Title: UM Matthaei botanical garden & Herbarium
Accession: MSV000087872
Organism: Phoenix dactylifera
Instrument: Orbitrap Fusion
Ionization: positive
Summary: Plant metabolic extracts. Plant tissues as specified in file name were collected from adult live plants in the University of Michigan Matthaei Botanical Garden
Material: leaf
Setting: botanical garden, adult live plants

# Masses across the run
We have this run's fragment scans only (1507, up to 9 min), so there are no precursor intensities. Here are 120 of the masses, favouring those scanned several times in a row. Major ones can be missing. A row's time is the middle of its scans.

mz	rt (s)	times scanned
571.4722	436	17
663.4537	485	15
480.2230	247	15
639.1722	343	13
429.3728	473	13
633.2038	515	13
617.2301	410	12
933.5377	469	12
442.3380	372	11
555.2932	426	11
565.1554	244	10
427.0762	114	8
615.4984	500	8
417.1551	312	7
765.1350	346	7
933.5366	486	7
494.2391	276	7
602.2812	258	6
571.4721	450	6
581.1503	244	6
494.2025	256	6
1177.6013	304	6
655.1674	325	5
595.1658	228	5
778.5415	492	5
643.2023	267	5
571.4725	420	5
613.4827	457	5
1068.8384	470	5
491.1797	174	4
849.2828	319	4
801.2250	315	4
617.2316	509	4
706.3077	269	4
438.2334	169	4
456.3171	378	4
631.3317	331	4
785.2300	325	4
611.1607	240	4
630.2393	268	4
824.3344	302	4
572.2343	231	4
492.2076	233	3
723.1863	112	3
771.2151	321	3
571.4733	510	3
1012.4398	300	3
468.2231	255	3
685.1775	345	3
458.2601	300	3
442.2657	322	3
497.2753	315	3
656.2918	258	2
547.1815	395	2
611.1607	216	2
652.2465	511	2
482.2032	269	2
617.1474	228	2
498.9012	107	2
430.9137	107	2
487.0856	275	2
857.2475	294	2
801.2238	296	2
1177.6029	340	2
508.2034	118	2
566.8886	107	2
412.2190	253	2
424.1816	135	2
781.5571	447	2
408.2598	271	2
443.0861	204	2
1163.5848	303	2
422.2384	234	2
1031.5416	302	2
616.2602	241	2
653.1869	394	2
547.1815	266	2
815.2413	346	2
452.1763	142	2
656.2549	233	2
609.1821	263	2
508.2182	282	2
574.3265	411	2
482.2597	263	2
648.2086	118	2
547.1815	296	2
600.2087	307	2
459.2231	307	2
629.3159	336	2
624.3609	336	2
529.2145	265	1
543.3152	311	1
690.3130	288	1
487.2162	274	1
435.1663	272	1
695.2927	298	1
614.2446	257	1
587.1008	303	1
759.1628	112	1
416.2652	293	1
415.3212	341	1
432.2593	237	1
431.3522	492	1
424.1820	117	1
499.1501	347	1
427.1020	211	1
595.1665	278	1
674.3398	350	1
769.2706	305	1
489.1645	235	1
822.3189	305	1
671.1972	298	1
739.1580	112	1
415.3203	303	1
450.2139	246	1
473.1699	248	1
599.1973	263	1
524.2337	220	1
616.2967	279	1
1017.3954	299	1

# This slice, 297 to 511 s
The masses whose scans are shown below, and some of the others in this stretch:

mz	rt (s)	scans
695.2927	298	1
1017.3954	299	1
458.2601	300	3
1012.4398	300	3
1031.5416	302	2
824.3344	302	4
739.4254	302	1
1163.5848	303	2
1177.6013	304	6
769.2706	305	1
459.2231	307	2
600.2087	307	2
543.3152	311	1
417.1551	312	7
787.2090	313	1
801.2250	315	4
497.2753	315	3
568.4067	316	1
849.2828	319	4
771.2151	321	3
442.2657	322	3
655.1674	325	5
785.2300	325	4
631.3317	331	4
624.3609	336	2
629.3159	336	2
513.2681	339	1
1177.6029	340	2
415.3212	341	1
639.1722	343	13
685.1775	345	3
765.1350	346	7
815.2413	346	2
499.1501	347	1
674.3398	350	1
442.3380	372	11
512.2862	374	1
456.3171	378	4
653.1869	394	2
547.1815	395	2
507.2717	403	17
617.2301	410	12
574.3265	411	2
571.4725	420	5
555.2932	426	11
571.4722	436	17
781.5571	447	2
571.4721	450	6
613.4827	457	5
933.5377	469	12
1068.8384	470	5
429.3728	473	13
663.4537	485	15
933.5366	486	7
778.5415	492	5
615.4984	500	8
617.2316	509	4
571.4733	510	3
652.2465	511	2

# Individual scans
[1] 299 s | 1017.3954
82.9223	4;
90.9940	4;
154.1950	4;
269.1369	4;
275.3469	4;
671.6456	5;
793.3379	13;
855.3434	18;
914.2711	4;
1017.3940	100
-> Best ion formula, uncertain: C50H65O22+. Another ion of the same compound would help confirm this.

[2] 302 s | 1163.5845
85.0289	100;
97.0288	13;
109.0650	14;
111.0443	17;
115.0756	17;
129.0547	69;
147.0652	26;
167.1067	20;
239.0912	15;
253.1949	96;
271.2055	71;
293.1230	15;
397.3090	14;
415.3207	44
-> Ion C56H91O25+, likely [M+H]+ of C56H90O25; structure open. Likely class: Steroids and steroid derivatives.
Peak assignments:
- 415.3207: C27H43O3+
- 397.3090: C27H41O2+
- 293.1230: C12H21O8+
- 271.2055: C19H27O+
- 253.1949: C19H25+
- 239.0912: C12H15O5+
- 167.1067: C10H15O2+
- 147.0652: C6H11O4+
- 129.0547: C6H9O3+
- 115.0756: C6H11O2+
- 111.0443: C6H7O2+
- 109.0650: C7H9O+
- 97.0288: C5H5O2+
- 85.0289: C4H5O2+

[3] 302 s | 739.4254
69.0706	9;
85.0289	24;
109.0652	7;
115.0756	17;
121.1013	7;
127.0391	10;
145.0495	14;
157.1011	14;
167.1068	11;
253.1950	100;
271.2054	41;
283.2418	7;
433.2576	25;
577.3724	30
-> [M+H-H2O]+ of C39H64O14; a weak lead is CC(CCC1(O)OC2CC3C4CC=C5CC(OC6OC(CO)C(O)C(O)C6O)CCC5(C)C4CCC3(C)C2C1C)COC1OC(CO)C(O)C(O)C1O or something close to it. Likely class: Steroids and steroid derivatives.
Possible structures (probability):
- CC(CCC1(O)OC2CC3C4CC=C5CC(OC6OC(CO)C(O)C(O)C6O)CCC5(C)C4CCC3(C)C2C1C)COC1OC(CO)C(O)C(O)C1O as [M+H-H2O]+ (13%)
- Funkioside C, CC1CCC2(OC1)OC1CC3C4CC=C5CC(OC6OC(CO)C(OC7OC(CO)C(O)C(O)C7O)C(O)C6O)CCC5(C)C4CCC3(C)C1C2C as [M+H]+ (13%)
- Melongoside F, CC1CCC2(OC1)OC1CC3C4CC=C5CC(OC6OC(CO)C(O)C(O)C6OC6OC(CO)C(O)C(O)C6O)CCC5(C)C4CCC3(C)C1C2C as [M+H]+ (7%)
- CC1CCC2(OC1)OC1CC3C4CC=C5CC(OC6OC(CO)C(O)C(OC7OC(CO)C(O)C(O)C7O)C6O)CCC5(C)C4CCC3(C)C1C2C as [M+H]+ (4%)
- not listed (63%)
Peak assignments:
- 577.3724: C33H53O8+
- 433.2576: C25H37O6+
- 283.2418: C21H31+
- 271.2054: C19H27O+
- 253.1950: C19H25+
- 167.1068: C10H15O2+
- 157.1011: C12H13+
- 145.0495: C6H9O4+
- 127.0391: C6H7O3+
- 121.1013: C9H13+
- 115.0756: C6H11O2+
- 109.0652: C7H9O+
- 85.0289: C4H5O2+
- 69.0706: C5H9+

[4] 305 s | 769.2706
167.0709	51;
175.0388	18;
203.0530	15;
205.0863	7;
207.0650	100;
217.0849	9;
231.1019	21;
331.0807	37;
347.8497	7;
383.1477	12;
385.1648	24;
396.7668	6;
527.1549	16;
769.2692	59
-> Ion C37H46NaO16+, likely [M+Na]+ of C37H46O16; structure open. This scan alone may not settle the call.
Peak assignments:
- 769.2692: C37H46NaO16+ precursor
- 385.1648: C22H25O6+
- 231.1019: C14H15O3+
- 207.0650: C11H11O4+
- 205.0863: C12H13O3+
- 203.0530: C6H12NaO6+
- 175.0388: C10H7O3+
- 167.0709: C9H11O3+

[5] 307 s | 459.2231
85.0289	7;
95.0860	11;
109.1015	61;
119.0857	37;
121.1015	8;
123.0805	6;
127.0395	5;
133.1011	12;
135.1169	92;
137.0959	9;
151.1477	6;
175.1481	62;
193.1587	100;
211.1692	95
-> [M+H]+ of C22H34O10; a weak lead is CC1=CC(=O)CC(C)(C)C1CCC(C)OC1OC(COC(=O)CC(=O)O)C(O)C(O)C1O or something close to it.
Peak assignments:
- 211.1692: C13H23O2+
- 193.1587: C13H21O+
- 175.1481: C13H19+
- 151.1477: C11H19+
- 137.0959: C9H13O+
- 135.1169: C10H15+
- 133.1011: C10H13+
- 127.0395: C6H7O3+
- 123.0805: C8H11O+
- 121.1015: C9H13+
- 119.0857: C9H11+
- 109.1015: C8H13+
- 95.0860: C7H11+
- 85.0289: C4H5O2+

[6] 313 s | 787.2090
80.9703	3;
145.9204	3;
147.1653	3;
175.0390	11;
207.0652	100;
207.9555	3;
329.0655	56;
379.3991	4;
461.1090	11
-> Best ion formula, uncertain: C37H39O19+.
Peak assignments:
- 461.1090: C22H21O11+
- 329.0655: C17H13O7+
- 207.0652: C11H11O4+
- 175.0390: C10H7O3+

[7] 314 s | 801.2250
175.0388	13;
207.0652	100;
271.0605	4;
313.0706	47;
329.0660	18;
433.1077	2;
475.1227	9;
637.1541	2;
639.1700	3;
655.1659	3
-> [M+H]+ of C38H40O19; a weak lead is 6'''-O-Sinapoylsaponarin, COc1cc(C=CC(=O)OCC2OC(Oc3cc4oc(-c5ccc(O)cc5)cc(=O)c4c(O)c3C3OC(CO)C(O)C(O)C3O)C(O)C(O)C2O)cc(OC)c1O or something close to it. Likely class: Flavonoids.
Possible structures for C38H40O19 [M+H]+ (probability):
- 6'''-O-Sinapoylsaponarin, COc1cc(C=CC(=O)OCC2OC(Oc3cc4oc(-c5ccc(O)cc5)cc(=O)c4c(O)c3C3OC(CO)C(O)C(O)C3O)C(O)C(O)C2O)cc(OC)c1O (10%)
- 2''-O-(6-sinapoylglucosyl)isovitexin, COc1cc(C=CC(=O)OCC2OC(OC3C(c4c(O)cc5oc(-c6ccc(O)cc6)cc(=O)c5c4O)OC(CO)C(O)C3O)C(O)C(O)C2O)cc(OC)c1O (7%)
- not listed (83%)
Peak assignments:
- 475.1227: C23H23O11+
- 329.0660: C17H13O7+
- 313.0706: C17H13O6+
- 207.0652: C11H11O4+
- 175.0388: C10H7O3+

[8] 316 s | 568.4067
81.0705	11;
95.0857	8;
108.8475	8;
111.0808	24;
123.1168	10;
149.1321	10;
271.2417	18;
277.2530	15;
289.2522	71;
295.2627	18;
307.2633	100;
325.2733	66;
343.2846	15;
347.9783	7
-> Small ions: 149.1321 C11H17+, 123.1168 C9H15+, 111.0808 C7H11O+, 95.0857 C7H11+, 81.0705 C6H9+.

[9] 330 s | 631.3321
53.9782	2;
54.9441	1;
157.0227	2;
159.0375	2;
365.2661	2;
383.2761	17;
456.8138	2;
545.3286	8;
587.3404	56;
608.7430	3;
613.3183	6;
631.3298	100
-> Ion C29H52NaO13+, likely [M+Na]+ of C29H52O13; structure open.
Peak assignments:
- 631.3298: C29H52NaO13+ precursor
- 613.3183: C29H50NaO12+
- 587.3404: C28H52NaO11+
- 545.3286: C26H50NaO10+
- 383.2761: C20H40NaO5+

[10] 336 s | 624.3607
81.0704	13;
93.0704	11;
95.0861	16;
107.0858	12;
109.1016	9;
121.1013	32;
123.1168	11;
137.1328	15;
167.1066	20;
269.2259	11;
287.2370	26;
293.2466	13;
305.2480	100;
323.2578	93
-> Small ions: 137.1328 C10H17+, 123.1168 C9H15+, 121.1013 C9H13+, 109.1016 C8H13+, 107.0858 C8H11+, 95.0861 C7H11+, 93.0704 C7H9+, 81.0704 C6H9+. Tentative formulas, best first: C29H54NO13+, score 0.39.

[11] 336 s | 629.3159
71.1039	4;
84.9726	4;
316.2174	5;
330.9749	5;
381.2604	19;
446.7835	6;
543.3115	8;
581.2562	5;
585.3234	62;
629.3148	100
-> Best ion formula, uncertain: C31H49O13+. This scan alone may not settle the call.

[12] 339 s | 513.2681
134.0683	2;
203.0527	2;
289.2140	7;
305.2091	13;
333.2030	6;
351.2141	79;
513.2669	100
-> Best ion formula, uncertain: C26H41O10+. Another ion of the same compound would help confirm this.

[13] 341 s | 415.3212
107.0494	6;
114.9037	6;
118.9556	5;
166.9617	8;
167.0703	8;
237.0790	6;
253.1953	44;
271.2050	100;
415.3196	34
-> Ion C27H43O3+, likely [M+H]+ of C27H42O3; structure open. Likely class: Prenol lipids.
Possible structures (probability):
- diosgenin, CC1CCC2(OC1)OC1CC3C4CC=C5CC(O)CCC5(C)C4CCC3(C)C1C2C as [M+H]+ (49%)
- Chlorogenin, CC1CCC2(OC1)OC1CC3C4CC(O)C5CC(O)CCC5(C)C4CCC3(C)C1C2C as [M+H-H2O]+ (10%)
- Gitogenin, CC1CCC2(OC1)OC1CC3C4CCC5CC(O)C(O)CC5(C)C4CCC3(C)C1C2C as [M+H-H2O]+ (7%)
- not listed (34%)
Peak assignments:
- 415.3196: C27H43O3+ precursor
- 271.2050: C19H27O+
- 253.1953: C19H25+
- 167.0703: C9H11O3+
- 107.0494: C7H7O+

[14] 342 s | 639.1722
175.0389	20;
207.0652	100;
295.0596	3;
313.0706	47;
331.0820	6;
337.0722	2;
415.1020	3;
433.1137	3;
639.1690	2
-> [M+H]+ of C32H30O14; a weak lead is COc1cc(C=CC(=O)OC2C(c3c(O)cc4oc(-c5ccc(O)cc5)cc(=O)c4c3O)OC(CO)C(O)C2O)cc(OC)c1O or something close to it. Likely class: Flavonoids.
Possible structures for C32H30O14 [M+H]+ (probability):
- COc1cc(C=CC(=O)OC2C(c3c(O)cc4oc(-c5ccc(O)cc5)cc(=O)c4c3O)OC(CO)C(O)C2O)cc(OC)c1O (35%)
- COc1cc(C=CC(=O)Oc2cc3oc(-c4ccc(O)cc4)cc(=O)c3c(O)c2C2OC(CO)C(O)C(O)C2O)cc(OC)c1O (4%)
- COc1cc(C=CC(=O)OCC2OC(c3c(O)cc4oc(-c5ccc(O)cc5)cc(=O)c4c3O)C(O)C(O)C2O)cc(OC)c1O (in silico) (3%)
- not listed (58%)
Peak assignments:
- 639.1690: C32H31O14+ precursor
- 331.0820: C17H15O7+
- 313.0706: C17H13O6+
- 207.0652: C11H11O4+
- 175.0389: C10H7O3+

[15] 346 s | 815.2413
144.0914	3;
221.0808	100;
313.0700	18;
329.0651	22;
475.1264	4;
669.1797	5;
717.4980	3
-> Best ion formula, uncertain: C39H43O19+. This scan alone may not settle the call.
Peak assignments:
- 669.1797: C33H33O15+
- 329.0651: C17H13O7+
- 313.0700: C17H13O6+
- 221.0808: C12H13O4+

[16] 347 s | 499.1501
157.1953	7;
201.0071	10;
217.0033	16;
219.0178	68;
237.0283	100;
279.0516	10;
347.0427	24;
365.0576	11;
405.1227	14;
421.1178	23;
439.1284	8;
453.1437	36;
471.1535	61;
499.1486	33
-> Precursor loses CH2O2 to 453.1437. Small ions: 157.1953 C11H25+.

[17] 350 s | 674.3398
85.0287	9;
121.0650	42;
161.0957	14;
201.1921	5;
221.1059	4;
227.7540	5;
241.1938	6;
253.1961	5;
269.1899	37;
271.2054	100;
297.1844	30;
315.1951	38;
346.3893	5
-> Small ions: 121.0650 C8H9O+, 85.0287 C4H5O2+. Tentative formulas, best first: C32H52NO14+, score 0.42.

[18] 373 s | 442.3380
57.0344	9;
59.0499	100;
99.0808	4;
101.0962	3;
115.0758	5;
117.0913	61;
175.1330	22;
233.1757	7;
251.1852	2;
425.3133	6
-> [M+NH4]+ of C21H44O8, probably PPG (7), CC(O)COC(C)COC(C)COC(C)COC(C)COC(C)COC(C)CO. Likely class: Organooxygen compounds.
Possible structures for C21H44O8 [M+NH4]+ (probability):
- PPG (7), CC(O)COC(C)COC(C)COC(C)COC(C)COC(C)COC(C)CO (86%)
- CC(O)COCC(C)OCC(C)OCC(C)OCC(C)OCC(C)OCC(C)O (3%)
- not listed (11%)
Peak assignments:
- 425.3133: C21H45O8+
- 233.1757: C12H25O4+
- 175.1330: C9H19O3+
- 117.0913: C6H13O2+
- 115.0758: C6H11O2+
- 59.0499: C3H7O+
- 57.0344: C3H5O+

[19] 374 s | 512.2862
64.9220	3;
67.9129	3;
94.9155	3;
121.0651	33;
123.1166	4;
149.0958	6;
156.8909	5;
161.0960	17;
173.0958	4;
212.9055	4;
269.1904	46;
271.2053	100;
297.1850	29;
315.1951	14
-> Ion C26H42NO9+, likely [M+NH4]+ of C26H38O9; structure open.
Peak assignments:
- 315.1951: C20H27O3+
- 271.2053: C19H27O+
- 269.1904: C19H25O+
- 173.0958: C12H13O+
- 161.0960: C11H13O+
- 149.0958: C10H13O+
- 121.0651: C8H9O+

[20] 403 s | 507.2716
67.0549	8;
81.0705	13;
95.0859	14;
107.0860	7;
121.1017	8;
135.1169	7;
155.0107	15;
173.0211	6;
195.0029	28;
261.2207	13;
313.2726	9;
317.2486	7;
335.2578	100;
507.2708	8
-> Probably LPG 18:3, C24H43O9P, as [M+H]+.
Peak assignments:
- 507.2708: C24H44O9P+ precursor
- 335.2578: C21H35O3+
- 317.2486: C21H33O2+
- 313.2726: C19H37O3+
- 261.2207: C18H29O+
- 173.0211: C3H10O6P+
- 155.0107: C3H8O5P+
- 135.1169: C10H15+
- 121.1017: C9H13+
- 107.0860: C8H11+
- 95.0859: C7H11+
- 81.0705: C6H9+
- 67.0549: C5H7+

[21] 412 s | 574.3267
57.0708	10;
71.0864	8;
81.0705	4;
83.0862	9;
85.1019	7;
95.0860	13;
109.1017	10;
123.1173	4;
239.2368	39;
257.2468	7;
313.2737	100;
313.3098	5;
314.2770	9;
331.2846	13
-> A weak lead: SQMG 16:0, C25H48O11S, [M+NH4]+.
Peak assignments:
- 331.2846: C19H39O4+
- 313.3098: C20H41O2+
- 313.2737: C19H37O3+
- 257.2468: C16H33O2+
- 239.2368: C16H31O+
- 123.1173: C9H15+
- 109.1017: C8H13+
- 95.0860: C7H11+
- 85.1019: C6H13+
- 83.0862: C6H11+
- 81.0705: C6H9+
- 71.0864: C5H11+
- 57.0708: C4H9+

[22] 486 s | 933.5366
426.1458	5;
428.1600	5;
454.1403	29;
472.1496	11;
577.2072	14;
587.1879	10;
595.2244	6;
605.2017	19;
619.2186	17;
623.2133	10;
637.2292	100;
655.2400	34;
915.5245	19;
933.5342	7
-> Ion C55H73N4O9+, likely [M+H]+ of C55H72N4O9; structure open.
Peak assignments:
- 933.5342: C55H73N4O9+ precursor
- 915.5245: C55H71N4O8+
- 655.2400: C35H35N4O9+
- 637.2292: C35H33N4O8+
- 623.2133: C34H31N4O8+
- 619.2186: C35H31N4O7+
- 605.2017: C34H29N4O7+
- 587.1879: C31H29N3O9+•
- 577.2072: C33H29N4O6+
- 472.1496: C26H22N3O6+
- 454.1403: C26H20N3O5+
- 428.1600: C25H22N3O4+
- 426.1458: C25H20N3O4+

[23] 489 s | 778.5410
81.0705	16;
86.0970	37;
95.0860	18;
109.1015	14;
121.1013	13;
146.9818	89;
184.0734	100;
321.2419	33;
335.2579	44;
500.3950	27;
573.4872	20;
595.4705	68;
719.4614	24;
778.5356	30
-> Ion C44H77NO8P+, likely [M+H]+ of C44H76NO8P; structure open. This scan alone may not settle the call.
Peak assignments:
- 778.5356: C44H77NO8P+ precursor
- 573.4872: C37H65O4+
- 335.2579: C21H35O3+
- 321.2419: C20H33O3+
- 184.0734: C5H15NO4P+
- 121.1013: C9H13+
- 109.1015: C8H13+
- 95.0860: C7H11+
- 86.0970: C5H12N+
- 81.0705: C6H9+

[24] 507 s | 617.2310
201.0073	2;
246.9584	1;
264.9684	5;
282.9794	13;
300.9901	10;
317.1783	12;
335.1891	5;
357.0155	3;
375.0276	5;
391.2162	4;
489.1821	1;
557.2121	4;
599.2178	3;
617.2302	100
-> Precursor loses C2H4O2 to 557.2121. Tentative formulas, best first: C26H41N4O9S2+, score 0.30.

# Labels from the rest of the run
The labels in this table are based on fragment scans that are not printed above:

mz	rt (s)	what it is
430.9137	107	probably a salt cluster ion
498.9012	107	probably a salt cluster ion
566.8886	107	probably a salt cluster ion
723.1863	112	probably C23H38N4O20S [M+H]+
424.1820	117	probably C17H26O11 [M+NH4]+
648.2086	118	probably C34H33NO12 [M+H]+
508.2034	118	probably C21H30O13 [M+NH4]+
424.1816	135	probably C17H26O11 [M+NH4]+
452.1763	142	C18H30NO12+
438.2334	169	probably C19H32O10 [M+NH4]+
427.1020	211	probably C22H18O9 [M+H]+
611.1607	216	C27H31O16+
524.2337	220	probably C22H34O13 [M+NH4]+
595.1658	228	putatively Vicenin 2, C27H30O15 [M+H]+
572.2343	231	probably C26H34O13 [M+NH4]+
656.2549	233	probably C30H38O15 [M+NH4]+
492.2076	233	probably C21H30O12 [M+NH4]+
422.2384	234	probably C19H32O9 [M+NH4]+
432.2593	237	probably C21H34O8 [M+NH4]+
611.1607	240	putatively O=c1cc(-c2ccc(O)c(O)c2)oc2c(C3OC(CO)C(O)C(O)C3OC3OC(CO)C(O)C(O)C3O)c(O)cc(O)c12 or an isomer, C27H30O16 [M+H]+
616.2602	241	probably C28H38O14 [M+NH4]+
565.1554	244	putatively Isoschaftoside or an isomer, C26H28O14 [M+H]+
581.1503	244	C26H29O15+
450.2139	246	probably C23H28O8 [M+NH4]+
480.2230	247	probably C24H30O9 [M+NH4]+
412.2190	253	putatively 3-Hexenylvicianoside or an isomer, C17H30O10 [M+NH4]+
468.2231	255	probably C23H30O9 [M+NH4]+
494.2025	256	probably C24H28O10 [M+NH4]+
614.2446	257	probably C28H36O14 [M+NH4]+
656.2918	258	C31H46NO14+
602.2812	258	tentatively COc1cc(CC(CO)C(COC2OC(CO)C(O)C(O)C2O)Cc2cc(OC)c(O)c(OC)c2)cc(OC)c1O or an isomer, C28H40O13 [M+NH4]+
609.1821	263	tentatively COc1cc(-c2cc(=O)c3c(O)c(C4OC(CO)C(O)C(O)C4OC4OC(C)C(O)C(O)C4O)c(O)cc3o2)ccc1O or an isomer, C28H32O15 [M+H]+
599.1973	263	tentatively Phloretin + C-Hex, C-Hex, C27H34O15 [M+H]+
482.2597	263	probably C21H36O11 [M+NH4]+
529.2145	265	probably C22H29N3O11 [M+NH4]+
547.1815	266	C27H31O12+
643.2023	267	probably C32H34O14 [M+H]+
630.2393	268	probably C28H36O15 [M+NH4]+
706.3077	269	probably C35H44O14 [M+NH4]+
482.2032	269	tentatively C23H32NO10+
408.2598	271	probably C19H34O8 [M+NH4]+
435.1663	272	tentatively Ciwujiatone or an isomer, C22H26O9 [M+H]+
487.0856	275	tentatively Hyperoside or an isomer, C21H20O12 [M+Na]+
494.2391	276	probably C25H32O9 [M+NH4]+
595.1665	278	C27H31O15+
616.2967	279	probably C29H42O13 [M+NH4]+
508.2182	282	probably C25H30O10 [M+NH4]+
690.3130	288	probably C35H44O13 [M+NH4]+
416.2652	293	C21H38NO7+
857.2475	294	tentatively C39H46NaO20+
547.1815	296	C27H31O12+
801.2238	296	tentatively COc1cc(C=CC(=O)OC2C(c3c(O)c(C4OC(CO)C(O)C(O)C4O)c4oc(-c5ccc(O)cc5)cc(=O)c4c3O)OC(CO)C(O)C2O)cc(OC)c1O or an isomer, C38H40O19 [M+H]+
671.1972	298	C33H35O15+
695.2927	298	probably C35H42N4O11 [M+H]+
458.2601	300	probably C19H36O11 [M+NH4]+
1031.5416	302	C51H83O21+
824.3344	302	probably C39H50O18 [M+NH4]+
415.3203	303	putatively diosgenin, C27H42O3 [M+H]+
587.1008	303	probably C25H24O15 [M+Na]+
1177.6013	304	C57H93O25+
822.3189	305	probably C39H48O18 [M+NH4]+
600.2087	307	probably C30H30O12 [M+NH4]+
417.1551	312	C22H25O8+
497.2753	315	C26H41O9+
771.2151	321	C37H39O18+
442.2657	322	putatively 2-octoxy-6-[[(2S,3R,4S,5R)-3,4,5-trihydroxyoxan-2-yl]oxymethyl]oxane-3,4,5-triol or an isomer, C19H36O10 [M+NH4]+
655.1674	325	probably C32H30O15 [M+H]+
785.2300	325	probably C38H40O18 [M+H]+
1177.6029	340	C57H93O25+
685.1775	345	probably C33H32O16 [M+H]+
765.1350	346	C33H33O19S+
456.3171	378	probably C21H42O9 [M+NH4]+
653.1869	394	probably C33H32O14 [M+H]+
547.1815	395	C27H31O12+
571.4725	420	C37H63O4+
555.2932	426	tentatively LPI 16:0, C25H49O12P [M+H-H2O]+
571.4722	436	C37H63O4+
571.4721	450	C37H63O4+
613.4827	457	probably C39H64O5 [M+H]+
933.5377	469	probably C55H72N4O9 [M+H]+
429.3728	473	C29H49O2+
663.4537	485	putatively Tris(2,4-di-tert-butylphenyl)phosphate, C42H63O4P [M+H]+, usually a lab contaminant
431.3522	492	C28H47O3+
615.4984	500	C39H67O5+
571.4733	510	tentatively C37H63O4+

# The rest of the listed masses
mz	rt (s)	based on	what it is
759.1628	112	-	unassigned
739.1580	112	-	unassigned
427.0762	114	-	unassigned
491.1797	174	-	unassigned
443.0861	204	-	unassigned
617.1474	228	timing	probably [M+Na]+ of the molecule that gives 595.1658 (putatively Vicenin 2)
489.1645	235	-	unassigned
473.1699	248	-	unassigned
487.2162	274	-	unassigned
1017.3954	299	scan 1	tentatively C50H65O22+
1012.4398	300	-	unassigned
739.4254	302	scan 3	tentatively CC(CCC1(O)OC2CC3C4CC=C5CC(OC6OC(CO)C(O)C(O)C6O)CCC5(C)C4CCC3(C)C2C1C)COC1OC(CO)C(O)C(O)C1O or an isomer, C39H64O14 [M+H-H2O]+
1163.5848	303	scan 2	probably C56H90O25 [M+H]+
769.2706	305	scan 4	probably C37H46O16 [M+Na]+
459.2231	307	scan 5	tentatively CC1=CC(=O)CC(C)(C)C1CCC(C)OC1OC(COC(=O)CC(=O)O)C(O)C(O)C1O or an isomer, C22H34O10 [M+H]+
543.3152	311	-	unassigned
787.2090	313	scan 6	tentatively C37H39O19+
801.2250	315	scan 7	tentatively 6'''-O-Sinapoylsaponarin or an isomer, C38H40O19 [M+H]+
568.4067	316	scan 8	unassigned
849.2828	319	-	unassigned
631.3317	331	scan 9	probably C29H52O13 [M+Na]+
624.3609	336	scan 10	unassigned
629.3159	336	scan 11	tentatively C31H49O13+
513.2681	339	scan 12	tentatively C26H41O10+
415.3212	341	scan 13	probably C27H42O3 [M+H]+
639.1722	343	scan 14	tentatively COc1cc(C=CC(=O)OC2C(c3c(O)cc4oc(-c5ccc(O)cc5)cc(=O)c4c3O)OC(CO)C(O)C2O)cc(OC)c1O or an isomer, C32H30O14 [M+H]+
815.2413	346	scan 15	tentatively C39H43O19+
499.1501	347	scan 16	unassigned
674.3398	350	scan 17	unassigned
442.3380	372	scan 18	likely PPG (7), C21H44O8 [M+NH4]+, usually a lab contaminant
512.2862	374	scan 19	probably C26H38O9 [M+NH4]+
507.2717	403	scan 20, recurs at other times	likely LPG 18:3, C24H43O9P [M+H]+ (perhaps background, or a peak's tail)
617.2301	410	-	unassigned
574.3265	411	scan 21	tentatively SQMG 16:0, C25H48O11S [M+NH4]+
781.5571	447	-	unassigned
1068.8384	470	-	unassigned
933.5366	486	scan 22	probably C55H72N4O9 [M+H]+
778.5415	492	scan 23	probably C44H76NO8P [M+H]+
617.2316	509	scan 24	unassigned
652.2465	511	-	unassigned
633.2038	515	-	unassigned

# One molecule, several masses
- At 228 s, 2 masses probably come from one molecule, putatively Vicenin 2 (C27H30O15): 595.1658 [M+H]+ and 617.1474 [M+Na]+.